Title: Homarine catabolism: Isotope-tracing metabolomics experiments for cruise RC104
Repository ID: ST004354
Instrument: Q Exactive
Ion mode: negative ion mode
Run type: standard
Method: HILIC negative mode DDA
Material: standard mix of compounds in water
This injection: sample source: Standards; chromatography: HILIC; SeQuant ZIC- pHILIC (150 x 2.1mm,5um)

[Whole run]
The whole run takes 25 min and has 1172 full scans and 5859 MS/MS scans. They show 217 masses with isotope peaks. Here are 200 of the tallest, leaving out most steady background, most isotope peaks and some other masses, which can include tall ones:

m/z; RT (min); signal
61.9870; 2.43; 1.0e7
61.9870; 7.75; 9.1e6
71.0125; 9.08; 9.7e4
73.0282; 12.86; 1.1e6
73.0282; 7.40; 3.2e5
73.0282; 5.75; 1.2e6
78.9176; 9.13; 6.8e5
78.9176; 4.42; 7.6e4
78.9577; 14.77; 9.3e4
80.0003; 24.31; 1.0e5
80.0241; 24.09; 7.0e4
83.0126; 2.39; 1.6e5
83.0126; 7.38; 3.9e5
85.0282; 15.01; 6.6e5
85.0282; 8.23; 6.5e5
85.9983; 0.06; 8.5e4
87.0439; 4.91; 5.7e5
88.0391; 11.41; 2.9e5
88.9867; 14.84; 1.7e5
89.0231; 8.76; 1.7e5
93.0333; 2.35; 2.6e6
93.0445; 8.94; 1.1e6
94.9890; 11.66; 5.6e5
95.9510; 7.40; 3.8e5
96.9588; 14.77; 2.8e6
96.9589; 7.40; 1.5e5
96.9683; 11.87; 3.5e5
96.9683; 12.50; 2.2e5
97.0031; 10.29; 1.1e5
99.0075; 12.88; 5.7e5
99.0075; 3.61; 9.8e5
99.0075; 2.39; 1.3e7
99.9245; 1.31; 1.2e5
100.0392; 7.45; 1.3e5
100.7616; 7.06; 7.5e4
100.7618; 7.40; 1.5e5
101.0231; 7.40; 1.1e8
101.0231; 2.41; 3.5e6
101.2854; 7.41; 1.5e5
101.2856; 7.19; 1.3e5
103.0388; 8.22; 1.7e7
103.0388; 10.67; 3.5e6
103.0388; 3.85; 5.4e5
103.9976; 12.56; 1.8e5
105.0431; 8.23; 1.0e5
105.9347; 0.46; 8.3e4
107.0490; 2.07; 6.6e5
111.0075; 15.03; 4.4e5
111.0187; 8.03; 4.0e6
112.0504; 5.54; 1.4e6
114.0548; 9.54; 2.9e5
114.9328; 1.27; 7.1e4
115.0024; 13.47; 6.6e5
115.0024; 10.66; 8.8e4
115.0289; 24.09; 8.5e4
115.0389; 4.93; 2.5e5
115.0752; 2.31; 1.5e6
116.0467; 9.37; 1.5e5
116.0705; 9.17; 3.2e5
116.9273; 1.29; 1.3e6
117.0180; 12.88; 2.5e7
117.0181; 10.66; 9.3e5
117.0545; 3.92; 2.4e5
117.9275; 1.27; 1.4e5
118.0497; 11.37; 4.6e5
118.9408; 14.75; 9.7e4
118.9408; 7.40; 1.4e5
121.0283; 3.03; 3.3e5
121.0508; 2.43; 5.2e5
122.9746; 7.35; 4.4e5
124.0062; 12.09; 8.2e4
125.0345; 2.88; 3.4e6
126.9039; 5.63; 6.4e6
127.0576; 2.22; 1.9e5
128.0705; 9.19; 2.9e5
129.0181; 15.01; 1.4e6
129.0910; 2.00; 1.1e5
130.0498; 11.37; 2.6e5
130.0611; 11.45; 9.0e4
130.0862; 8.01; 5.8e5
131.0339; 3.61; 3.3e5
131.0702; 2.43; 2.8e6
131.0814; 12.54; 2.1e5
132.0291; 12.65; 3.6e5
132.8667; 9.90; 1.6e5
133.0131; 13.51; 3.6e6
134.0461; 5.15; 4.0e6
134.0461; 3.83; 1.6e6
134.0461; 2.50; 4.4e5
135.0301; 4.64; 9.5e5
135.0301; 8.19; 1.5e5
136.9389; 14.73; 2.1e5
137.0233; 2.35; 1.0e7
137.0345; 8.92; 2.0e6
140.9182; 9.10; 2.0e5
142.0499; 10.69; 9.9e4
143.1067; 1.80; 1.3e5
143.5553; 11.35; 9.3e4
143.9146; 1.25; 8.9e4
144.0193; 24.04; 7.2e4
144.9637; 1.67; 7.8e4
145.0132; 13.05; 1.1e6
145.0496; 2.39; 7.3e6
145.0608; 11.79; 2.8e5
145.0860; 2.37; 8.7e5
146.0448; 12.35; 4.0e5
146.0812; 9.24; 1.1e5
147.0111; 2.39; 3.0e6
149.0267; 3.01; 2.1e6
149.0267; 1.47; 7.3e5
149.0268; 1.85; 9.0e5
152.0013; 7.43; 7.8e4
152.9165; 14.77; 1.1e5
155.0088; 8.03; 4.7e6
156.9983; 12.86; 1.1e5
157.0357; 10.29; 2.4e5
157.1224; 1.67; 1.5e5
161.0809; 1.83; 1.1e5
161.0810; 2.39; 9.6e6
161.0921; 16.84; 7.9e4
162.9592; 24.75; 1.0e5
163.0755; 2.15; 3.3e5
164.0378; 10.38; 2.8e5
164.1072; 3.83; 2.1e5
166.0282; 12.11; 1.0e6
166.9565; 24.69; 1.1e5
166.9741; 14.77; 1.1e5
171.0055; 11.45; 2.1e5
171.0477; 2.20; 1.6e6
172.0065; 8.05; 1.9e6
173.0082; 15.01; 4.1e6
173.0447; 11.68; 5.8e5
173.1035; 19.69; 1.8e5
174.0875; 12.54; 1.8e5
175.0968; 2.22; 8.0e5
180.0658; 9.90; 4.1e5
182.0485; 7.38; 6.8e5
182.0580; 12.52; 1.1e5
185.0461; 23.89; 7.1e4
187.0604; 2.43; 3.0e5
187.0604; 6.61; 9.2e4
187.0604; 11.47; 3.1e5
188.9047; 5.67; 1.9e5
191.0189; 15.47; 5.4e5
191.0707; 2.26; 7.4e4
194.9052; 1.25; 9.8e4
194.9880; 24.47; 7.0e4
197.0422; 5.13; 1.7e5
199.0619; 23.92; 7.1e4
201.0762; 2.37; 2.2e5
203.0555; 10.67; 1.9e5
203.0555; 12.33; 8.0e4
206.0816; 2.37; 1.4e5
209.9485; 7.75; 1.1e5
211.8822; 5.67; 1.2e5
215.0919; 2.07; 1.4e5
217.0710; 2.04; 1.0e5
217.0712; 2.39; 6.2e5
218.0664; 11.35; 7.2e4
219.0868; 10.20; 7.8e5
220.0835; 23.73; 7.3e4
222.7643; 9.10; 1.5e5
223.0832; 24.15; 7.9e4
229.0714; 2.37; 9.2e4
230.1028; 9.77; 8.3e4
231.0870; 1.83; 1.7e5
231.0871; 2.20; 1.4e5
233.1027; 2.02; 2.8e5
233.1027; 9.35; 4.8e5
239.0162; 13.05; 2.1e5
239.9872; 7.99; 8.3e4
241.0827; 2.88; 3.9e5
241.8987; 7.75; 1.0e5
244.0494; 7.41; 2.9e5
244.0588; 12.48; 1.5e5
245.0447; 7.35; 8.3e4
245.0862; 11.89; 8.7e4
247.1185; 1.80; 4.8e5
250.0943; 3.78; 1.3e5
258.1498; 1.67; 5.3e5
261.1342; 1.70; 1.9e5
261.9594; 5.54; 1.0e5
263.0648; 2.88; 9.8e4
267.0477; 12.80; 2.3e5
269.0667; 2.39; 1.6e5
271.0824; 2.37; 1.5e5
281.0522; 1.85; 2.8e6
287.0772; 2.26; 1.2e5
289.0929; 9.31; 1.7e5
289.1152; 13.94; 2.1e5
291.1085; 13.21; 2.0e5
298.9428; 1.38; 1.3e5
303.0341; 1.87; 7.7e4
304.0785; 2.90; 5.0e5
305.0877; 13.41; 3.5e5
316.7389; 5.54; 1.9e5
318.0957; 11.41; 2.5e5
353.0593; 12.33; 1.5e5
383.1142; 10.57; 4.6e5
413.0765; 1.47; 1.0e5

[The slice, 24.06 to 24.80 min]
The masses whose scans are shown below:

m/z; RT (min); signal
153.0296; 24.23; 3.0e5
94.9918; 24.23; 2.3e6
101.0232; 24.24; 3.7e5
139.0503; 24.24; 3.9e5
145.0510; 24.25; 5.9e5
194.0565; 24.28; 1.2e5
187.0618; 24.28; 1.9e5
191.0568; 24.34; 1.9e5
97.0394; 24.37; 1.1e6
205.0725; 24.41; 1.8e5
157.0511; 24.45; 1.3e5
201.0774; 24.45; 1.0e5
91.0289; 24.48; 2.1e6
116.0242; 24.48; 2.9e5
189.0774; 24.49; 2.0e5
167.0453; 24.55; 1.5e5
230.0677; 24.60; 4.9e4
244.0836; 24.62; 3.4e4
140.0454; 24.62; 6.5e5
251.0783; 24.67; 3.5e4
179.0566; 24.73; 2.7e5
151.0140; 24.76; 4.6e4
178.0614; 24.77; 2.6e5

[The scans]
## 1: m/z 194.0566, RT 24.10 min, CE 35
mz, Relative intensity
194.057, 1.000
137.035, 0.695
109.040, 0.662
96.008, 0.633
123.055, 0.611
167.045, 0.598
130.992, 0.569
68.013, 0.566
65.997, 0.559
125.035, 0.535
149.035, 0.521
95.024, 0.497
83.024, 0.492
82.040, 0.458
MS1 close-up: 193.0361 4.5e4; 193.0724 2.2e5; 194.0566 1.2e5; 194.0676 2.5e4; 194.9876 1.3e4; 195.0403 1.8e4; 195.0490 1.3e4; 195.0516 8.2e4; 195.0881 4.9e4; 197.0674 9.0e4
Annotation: Formula only (level 4): ion C8H8N3O3-; adduct uncertain.
Peak assignments:
  194.057 C8H8N3O3- precursor
  167.045 C7H7N2O3- loss of HCN
  149.035 C7H5N2O2- loss of CH3NO
  137.035 C6H5N2O2- loss of C2H3NO
  125.035 C5H5N2O2- loss of C3H3NO
  123.055 C6H7N2O- loss of C2HNO2
  109.040 C5H5N2O- loss of C3H3NO2
  96.008 C4H2NO2- loss of C4H6N2O
  95.024 C4H3N2O- loss of C4H5NO2
  83.024 C3H3N2O-
  82.040 C3H4N3-
  68.013 C3H2NO-
  65.997 C3NO-

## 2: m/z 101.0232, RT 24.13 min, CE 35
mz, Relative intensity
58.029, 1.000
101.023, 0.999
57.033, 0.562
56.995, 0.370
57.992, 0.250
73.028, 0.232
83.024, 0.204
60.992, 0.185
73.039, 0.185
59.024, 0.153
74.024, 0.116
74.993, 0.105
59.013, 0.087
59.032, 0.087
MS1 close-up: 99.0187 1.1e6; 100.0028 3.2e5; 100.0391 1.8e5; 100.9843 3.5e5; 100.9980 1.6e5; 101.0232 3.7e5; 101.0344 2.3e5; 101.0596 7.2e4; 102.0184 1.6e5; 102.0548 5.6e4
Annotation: The ion is C4H5O3-. The spectrum may be mixed.

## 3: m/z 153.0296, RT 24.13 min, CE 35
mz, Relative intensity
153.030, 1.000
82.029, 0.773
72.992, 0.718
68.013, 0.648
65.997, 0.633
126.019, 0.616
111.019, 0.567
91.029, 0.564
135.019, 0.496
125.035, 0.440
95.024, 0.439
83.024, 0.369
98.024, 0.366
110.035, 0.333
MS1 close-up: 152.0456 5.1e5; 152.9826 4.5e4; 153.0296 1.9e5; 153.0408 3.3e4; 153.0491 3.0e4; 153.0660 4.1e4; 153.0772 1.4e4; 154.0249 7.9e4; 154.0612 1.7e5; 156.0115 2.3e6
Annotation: The ion is C6H5N2O3-. Another ion of the same compound would help confirm this.
Peak assignments:
  153.030 C6H5N2O3- precursor
  126.019 C5H4NO3- loss of HCN
  125.035 C5H5N2O2- loss of CO
  111.019 C4H3N2O2- loss of C2H2O
  98.024 C4H4NO2- loss of C2HNO
  95.024 C4H3N2O- loss of C2H2O2
  91.029 C5H3N2- loss of CH2O3
  83.024 C3H3N2O- loss of C3H2O2
  82.029 C4H4NO- loss of C2HNO2
  72.992 C2HO3- loss of C4H4N2
  68.013 C3H2NO- loss of C3H3NO2
  65.997 C3NO- loss of C3H5NO2

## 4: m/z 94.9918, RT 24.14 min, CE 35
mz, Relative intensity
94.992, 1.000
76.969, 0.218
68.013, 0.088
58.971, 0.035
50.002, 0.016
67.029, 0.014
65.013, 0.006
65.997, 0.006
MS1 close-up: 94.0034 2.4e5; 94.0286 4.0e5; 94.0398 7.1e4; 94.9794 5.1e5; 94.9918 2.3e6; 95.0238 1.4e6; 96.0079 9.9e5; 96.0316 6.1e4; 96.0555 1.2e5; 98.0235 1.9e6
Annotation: Losses from the precursor: 2 H2O to 58.971. No formula scored well. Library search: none.

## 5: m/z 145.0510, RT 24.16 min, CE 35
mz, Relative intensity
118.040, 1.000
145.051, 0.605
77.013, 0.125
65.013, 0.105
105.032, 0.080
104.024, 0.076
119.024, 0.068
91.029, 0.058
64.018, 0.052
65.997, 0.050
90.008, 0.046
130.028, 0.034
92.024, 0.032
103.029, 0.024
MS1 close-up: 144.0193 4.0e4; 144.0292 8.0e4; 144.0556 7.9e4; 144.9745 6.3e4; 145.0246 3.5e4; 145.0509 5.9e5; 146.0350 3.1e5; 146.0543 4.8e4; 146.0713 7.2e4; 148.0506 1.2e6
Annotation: Likely formula C7H6N4 ([M-H]-, ion C7H5N4-).
Peak assignments:
  145.051 C7H5N4- precursor
  118.040 C6H4N3- loss of HCN
  91.029 C5H3N2- loss of C2H2N2
  90.008 C4N3- loss of C3H5N
  77.013 C4HN2- loss of C3H4N2
  65.013 C3HN2- loss of C4H4N2
  64.018 C4H2N- loss of C3H3N3

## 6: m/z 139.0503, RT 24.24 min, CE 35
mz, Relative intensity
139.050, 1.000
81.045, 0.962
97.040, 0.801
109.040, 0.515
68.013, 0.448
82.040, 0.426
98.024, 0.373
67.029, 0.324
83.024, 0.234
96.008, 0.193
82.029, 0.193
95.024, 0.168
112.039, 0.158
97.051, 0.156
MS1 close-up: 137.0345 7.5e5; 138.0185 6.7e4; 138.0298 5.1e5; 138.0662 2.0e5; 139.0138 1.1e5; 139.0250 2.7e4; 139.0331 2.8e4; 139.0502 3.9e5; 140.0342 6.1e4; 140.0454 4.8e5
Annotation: Losses from the precursor: HCN to 112.039, CH2O to 109.040, C2H2O to 97.040. Candidate ion formulas, none certain: C6H7N2O2-, score 0.86. Under C6H7N2O2-: assigned ions: 112.039 C5H6NO2-, 109.040 C5H5N2O-, 98.024 C4H4NO2-, 97.040 C4H5N2O-, 96.008 C4H2NO2-, 95.024 C4H3N2O-, 83.024 C3H3N2O-, 82.029 C4H4NO-, 81.045 C4H5N2-, 68.013 C3H2NO-, 67.029 C3H3N2-. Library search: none.

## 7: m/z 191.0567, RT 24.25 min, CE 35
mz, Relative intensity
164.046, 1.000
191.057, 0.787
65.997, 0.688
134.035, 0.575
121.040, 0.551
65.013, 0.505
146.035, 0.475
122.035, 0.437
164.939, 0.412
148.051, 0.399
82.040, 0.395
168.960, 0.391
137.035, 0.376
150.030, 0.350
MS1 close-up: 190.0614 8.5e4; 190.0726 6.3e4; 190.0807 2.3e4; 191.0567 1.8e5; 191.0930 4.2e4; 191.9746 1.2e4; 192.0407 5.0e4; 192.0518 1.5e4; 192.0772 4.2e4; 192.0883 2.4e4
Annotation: Tentative composition C8H7N4O2-. Another ion of the same compound would help confirm this.
Peak assignments:
  191.057 C8H7N4O2- precursor
  164.046 C7H6N3O2- loss of HCN
  150.030 C6H4N3O2- loss of C2H3N
  148.051 C7H6N3O- loss of HNCO
  146.035 C7H4N3O- loss of CH3NO
  137.035 C6H5N2O2- loss of C2H2N2
  134.035 C6H4N3O- loss of C2H3NO
  122.035 C5H4N3O- loss of C3H3NO
  121.040 C6H5N2O- loss of C2H2N2O
  82.040 C3H4N3-
  65.997 C3NO-
  65.013 C3HN2-

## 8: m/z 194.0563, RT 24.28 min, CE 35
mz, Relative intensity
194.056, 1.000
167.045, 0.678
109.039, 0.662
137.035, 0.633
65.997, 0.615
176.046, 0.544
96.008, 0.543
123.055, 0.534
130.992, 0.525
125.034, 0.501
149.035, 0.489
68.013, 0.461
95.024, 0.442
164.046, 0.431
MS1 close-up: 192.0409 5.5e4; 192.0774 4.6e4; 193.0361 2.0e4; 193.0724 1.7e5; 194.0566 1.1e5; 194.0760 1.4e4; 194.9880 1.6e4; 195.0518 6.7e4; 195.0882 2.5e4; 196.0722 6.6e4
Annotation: Candidate ion formulas, none certain: C8H8N3O3-, score 0.84. Under C8H8N3O3-: fragment formulas: 176.046 C8H6N3O2-, 167.045 C7H7N2O3-, 164.046 C7H6N3O2-, 149.035 C7H5N2O2-, 137.035 C6H5N2O2-, 125.034 C5H5N2O2-, 123.055 C6H7N2O-, 109.039 C5H5N2O-, 96.008 C4H2NO2-, 95.024 C4H3N2O-, 68.013 C3H2NO-, 65.997 C3NO-. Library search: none.

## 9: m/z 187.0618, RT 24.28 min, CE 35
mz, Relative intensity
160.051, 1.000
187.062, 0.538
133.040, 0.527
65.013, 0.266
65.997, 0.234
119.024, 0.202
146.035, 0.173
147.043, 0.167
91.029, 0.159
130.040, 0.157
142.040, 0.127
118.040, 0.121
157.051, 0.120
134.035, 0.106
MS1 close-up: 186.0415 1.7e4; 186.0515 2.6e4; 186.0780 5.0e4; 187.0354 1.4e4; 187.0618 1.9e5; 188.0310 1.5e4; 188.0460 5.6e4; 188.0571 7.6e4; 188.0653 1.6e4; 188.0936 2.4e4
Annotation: Tentative composition C9H7N4O-. Another ion of the same compound would help confirm this.
Peak assignments:
  187.062 C9H7N4O- precursor
  160.051 C8H6N3O- loss of HCN
  157.051 C8H5N4- loss of CH2O
  147.043 C7H5N3O-•
  146.035 C7H4N3O- loss of C2H3N
  134.035 C6H4N3O- loss of C3H3N
  133.040 C7H5N2O- loss of C2H2N2
  130.040 C7H4N3- loss of C2H3NO
  118.040 C6H4N3- loss of C3H3NO
  91.029 C5H3N2- loss of C4H4N2O
  65.997 C3NO-
  65.013 C3HN2-

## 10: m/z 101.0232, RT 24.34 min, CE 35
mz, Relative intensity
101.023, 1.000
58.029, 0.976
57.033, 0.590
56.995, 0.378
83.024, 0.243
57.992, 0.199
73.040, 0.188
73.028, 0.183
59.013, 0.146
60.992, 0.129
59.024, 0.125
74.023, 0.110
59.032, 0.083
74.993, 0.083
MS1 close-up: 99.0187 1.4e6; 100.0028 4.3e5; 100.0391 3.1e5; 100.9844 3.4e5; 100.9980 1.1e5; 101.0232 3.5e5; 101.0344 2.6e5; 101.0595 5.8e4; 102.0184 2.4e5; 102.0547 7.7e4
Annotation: The ion is C4H5O3-. The spectrum may be mixed.

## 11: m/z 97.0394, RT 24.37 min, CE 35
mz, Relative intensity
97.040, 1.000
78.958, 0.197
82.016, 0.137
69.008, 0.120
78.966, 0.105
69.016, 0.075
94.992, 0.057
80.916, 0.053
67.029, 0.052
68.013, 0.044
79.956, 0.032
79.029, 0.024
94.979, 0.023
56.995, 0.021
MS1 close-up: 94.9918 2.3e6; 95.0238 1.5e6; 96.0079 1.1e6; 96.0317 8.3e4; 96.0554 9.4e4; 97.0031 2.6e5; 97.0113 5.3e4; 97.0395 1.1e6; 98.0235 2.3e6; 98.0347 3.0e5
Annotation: Losses from the precursor: H2O to 79.029, C2H4 to 69.008, CH2O to 67.029. By mass alone: 79.029 C4H3N2-, 69.008 C2HN2O-, 68.013 C3H2NO-, 67.029 C3H3N2-. No formula scored well. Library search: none.

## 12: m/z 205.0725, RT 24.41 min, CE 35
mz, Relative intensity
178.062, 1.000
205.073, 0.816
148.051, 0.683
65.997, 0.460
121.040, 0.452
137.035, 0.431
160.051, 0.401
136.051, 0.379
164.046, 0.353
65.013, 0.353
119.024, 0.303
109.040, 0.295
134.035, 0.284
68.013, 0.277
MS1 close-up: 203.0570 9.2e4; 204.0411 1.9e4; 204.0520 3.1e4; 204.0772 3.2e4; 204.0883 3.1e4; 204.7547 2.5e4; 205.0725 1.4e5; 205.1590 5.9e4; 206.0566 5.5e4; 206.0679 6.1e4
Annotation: Tentative composition C9H9N4O2-. This spectrum alone may not be enough to confirm it.
Peak assignments:
  205.073 C9H9N4O2- precursor
  178.062 C8H8N3O2- loss of HCN
  164.046 C7H6N3O2- loss of C2H3N
  160.051 C8H6N3O- loss of CH3NO
  148.051 C7H6N3O- loss of C2H3NO
  137.035 C6H5N2O2- loss of C3H4N2
  136.051 C6H6N3O- loss of C3H3NO
  134.035 C6H4N3O- loss of C3H5NO
  121.040 C6H5N2O- loss of C3H4N2O
  109.040 C5H5N2O- loss of C4H4N2O
  68.013 C3H2NO-
  65.997 C3NO-
  65.013 C3HN2-

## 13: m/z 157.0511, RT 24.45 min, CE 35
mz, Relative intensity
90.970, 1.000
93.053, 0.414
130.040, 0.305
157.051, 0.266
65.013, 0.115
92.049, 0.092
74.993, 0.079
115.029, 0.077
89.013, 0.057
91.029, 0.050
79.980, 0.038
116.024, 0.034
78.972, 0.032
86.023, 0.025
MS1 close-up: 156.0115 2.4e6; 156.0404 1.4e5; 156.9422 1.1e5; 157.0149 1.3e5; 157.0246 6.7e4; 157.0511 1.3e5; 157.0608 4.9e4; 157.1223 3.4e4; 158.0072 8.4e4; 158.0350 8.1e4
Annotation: Tentative composition C7H9O4-. Another ion of the same compound would help confirm this. Much of the strong signal is not assigned to this ion. The spectrum may be mixed.

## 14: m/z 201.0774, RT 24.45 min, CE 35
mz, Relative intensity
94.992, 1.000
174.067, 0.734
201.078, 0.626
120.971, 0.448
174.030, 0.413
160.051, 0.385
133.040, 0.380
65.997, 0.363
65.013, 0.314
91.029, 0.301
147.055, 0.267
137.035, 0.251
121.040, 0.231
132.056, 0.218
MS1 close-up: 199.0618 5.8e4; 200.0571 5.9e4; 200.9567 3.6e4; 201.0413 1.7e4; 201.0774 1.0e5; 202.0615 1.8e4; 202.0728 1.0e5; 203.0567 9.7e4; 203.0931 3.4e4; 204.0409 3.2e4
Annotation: By mass alone: 91.029 C5H3N2-. No formula scored well. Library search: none.

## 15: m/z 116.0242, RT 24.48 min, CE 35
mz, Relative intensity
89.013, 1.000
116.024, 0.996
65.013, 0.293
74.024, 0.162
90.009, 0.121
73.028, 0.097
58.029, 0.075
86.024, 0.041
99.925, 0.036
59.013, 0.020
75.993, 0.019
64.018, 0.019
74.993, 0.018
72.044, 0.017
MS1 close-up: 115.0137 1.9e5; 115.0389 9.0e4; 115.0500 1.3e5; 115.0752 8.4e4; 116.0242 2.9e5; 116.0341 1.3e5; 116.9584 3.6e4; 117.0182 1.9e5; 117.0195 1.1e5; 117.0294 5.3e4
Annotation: Losses from the precursor: HCN to 89.013. No formula scored well. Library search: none.

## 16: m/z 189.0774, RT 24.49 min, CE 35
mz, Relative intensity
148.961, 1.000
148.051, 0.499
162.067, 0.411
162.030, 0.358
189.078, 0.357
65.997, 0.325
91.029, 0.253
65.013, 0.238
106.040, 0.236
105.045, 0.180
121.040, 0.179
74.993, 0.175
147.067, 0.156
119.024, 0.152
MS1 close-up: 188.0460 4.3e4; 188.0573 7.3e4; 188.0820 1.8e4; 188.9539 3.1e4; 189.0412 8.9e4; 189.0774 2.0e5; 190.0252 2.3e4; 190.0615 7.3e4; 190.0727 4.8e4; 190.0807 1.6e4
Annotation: Tentative composition C9H9N4O-. Another ion of the same compound would help confirm this.
Peak assignments:
  189.078 C9H9N4O- precursor
  162.067 C8H8N3O- loss of HCN
  148.051 C7H6N3O- loss of C2H3N
  147.067 C7H7N4- loss of C2H2O
  121.040 C6H5N2O- loss of C3H4N2
  106.040 C5H4N3- loss of C4H5NO
  105.045 C6H5N2- loss of C3H4N2O
  91.029 C5H3N2- loss of C4H6N2O
  65.997 C3NO-
  65.013 C3HN2-

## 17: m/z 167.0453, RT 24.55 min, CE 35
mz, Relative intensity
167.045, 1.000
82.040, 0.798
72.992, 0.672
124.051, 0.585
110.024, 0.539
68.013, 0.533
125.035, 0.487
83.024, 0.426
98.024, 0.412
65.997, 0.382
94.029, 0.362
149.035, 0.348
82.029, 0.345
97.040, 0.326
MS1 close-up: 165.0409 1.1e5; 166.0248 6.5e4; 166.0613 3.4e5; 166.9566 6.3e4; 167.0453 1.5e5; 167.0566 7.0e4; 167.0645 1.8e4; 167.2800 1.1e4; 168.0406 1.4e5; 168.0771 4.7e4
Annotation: Losses from the precursor: C2H2O to 125.035. By mass alone: 110.024 C5H4NO2-, 98.024 C4H4NO2-, 97.040 C4H5N2O-, 83.024 C3H3N2O-, 82.029 C4H4NO-, 72.992 C2HO3-, 68.013 C3H2NO-. No formula scored well. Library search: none. The spectrum may be mixed.

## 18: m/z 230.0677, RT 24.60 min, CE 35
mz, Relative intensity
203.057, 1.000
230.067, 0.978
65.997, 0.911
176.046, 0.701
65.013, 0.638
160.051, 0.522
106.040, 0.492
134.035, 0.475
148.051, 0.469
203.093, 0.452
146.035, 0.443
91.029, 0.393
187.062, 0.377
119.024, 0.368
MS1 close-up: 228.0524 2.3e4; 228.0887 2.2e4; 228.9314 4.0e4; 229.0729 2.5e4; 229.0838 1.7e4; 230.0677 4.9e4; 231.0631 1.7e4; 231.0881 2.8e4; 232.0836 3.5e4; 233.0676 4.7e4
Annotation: Candidate ion formulas, none certain: C10H8N5O2-, score 0.62. Under C10H8N5O2-: fragments: 203.057 C9H7N4O2-, 187.062 C9H7N4O-, 176.046 C8H6N3O2-, 160.051 C8H6N3O-, 148.051 C7H6N3O-, 146.035 C7H4N3O-, 134.035 C6H4N3O-, 106.040 C5H4N3-, 91.029 C5H3N2-, 65.997 C3NO-, 65.013 C3HN2-. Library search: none.

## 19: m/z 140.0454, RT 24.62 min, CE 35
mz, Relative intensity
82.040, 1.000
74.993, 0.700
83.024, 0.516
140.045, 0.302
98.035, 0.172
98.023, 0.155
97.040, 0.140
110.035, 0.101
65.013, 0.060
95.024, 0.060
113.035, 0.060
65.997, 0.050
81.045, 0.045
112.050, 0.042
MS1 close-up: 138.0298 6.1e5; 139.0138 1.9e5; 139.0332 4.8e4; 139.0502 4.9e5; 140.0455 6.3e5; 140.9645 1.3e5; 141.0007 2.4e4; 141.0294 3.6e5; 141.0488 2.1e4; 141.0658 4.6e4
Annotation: Losses from the precursor: CH2O to 110.035, C2H2O to 98.035, HNCO to 97.040. By mass alone: 98.023 C4H4NO2-, 97.040 C4H5N2O-, 95.024 C4H3N2O-, 83.024 C3H3N2O-. No formula scored well. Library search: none.

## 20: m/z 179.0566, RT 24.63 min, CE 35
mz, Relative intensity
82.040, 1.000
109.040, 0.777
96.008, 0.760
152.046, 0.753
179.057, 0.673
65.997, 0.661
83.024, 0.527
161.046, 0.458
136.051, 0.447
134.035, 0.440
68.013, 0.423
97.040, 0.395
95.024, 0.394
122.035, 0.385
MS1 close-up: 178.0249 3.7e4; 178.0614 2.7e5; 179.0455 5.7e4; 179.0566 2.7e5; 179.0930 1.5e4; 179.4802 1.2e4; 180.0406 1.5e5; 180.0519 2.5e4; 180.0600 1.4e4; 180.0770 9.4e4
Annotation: Losses from the precursor: HNCO to 136.051, CH3NO to 134.035. By mass alone: 109.040 C5H5N2O-, 97.040 C4H5N2O-, 96.008 C4H2NO2-, 95.024 C4H3N2O-, 83.024 C3H3N2O-, 68.013 C3H2NO-. Candidate ion formulas, none certain: C7H7N4O2-, score 0.35. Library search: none.

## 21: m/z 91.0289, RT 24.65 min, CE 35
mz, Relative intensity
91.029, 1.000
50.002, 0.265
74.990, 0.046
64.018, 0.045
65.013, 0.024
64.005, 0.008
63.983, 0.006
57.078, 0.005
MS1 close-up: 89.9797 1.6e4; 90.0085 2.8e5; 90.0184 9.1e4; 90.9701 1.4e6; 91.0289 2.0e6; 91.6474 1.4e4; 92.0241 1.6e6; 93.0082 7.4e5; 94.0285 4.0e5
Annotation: Losses from the precursor: HCN to 64.018. By mass alone: 64.018 C4H2N-. No formula scored well. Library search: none.

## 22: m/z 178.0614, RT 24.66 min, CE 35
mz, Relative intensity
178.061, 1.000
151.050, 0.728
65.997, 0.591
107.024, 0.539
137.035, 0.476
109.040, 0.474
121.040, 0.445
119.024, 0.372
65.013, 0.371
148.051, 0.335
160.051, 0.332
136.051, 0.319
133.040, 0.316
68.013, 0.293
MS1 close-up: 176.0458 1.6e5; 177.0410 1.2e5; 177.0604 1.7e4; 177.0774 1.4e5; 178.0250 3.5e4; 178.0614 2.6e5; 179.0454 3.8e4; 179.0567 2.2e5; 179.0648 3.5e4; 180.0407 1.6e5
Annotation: Tentative composition C8H8N3O2-.
Peak assignments:
  178.061 C8H8N3O2- precursor
  160.051 C8H6N3O- loss of H2O
  151.050 C7H7N2O2- loss of HCN
  148.051 C7H6N3O- loss of CH2O
  137.035 C6H5N2O2- loss of C2H3N
  136.051 C6H6N3O- loss of C2H2O
  133.040 C7H5N2O- loss of CH3NO
  121.040 C6H5N2O- loss of C2H3NO
  109.040 C5H5N2O- loss of C3H3NO
  107.024 C5H3N2O- loss of C3H5NO
  68.013 C3H2NO-
  65.997 C3NO-
  65.013 C3HN2-

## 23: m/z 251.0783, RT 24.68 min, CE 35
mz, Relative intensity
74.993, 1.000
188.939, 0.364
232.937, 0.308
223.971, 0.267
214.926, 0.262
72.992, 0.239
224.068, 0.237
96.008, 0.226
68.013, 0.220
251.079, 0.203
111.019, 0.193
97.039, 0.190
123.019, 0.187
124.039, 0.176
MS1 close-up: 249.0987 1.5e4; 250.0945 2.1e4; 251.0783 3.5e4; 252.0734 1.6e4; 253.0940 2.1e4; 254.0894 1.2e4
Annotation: Tentative composition C10H11N4O4-.
Peak assignments:
  124.039 C6H6NO2-
  123.019 C5H3N2O2-
  111.019 C4H3N2O2-
  97.039 C4H5N2O-
  96.008 C4H2NO2-
  72.992 C2HO3-
  68.013 C3H2NO-

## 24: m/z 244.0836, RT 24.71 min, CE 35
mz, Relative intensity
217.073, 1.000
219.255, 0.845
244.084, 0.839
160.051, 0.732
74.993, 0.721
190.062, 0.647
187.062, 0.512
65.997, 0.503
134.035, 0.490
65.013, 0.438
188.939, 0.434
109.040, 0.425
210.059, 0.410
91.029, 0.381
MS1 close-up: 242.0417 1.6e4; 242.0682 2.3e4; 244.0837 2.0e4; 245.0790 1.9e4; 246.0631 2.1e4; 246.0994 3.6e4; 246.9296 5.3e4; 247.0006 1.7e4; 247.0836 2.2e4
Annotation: Tentative composition C11H10N5O2-. A better scan would help confirm this.
Peak assignments:
  244.084 C11H10N5O2- precursor
  217.073 C10H9N4O2- loss of HCN
  190.062 C9H8N3O2- loss of C2H2N2
  160.051 C8H6N3O- loss of C3H4N2O
  134.035 C6H4N3O-
  109.040 C5H5N2O-
  91.029 C5H3N2-
  65.997 C3NO-
  65.013 C3HN2-

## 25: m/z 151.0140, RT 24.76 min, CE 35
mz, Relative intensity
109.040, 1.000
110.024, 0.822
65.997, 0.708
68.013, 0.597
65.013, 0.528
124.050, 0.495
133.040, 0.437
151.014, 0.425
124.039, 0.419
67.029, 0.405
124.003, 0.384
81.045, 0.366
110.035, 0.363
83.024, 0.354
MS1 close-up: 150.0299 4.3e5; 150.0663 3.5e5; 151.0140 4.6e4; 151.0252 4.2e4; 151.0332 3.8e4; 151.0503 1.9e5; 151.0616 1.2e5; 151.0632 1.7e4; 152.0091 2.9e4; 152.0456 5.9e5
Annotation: Losses from the precursor: HCN to 124.003, C3H2O3 to 65.013. By mass alone: 68.013 C3H2NO-. No formula scored well. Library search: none. The spectrum may be mixed.

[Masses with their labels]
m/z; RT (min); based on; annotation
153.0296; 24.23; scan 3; probably C6H5N2O3-
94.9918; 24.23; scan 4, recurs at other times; no label (perhaps background, or a peak's tail)
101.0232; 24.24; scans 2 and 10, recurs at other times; probably C4H5O3- (the spectrum may be mixed) (perhaps background, or a peak's tail)
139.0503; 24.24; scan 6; no label
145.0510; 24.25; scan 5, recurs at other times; probably C7H6N4 [M-H]- (perhaps background, or a peak's tail)
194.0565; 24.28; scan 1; C8H8N3O3-
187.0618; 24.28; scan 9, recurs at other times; tentatively C9H7N4O- (perhaps background, or a peak's tail)
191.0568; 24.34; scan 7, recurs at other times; tentatively C8H7N4O2- (perhaps background, or a peak's tail)
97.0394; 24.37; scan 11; no label
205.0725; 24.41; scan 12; tentatively C9H9N4O2-
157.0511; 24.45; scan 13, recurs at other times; tentatively C7H9O4- (the spectrum may be mixed) (perhaps background, or a peak's tail)
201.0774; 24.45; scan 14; no label
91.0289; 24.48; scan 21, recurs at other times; no label (perhaps background, or a peak's tail)
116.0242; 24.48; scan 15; no label
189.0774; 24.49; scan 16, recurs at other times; tentatively C9H9N4O- (perhaps background, or a peak's tail)
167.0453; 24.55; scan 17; no label
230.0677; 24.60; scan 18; no label
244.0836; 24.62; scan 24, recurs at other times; tentatively C11H10N5O2- (perhaps background, or a peak's tail)
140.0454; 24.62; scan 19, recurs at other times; no label (perhaps background, or a peak's tail)
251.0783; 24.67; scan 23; tentatively C10H11N4O4-
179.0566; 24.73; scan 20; no label
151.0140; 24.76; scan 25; no label
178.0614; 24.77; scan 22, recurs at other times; tentatively C8H8N3O2- (perhaps background, or a peak's tail)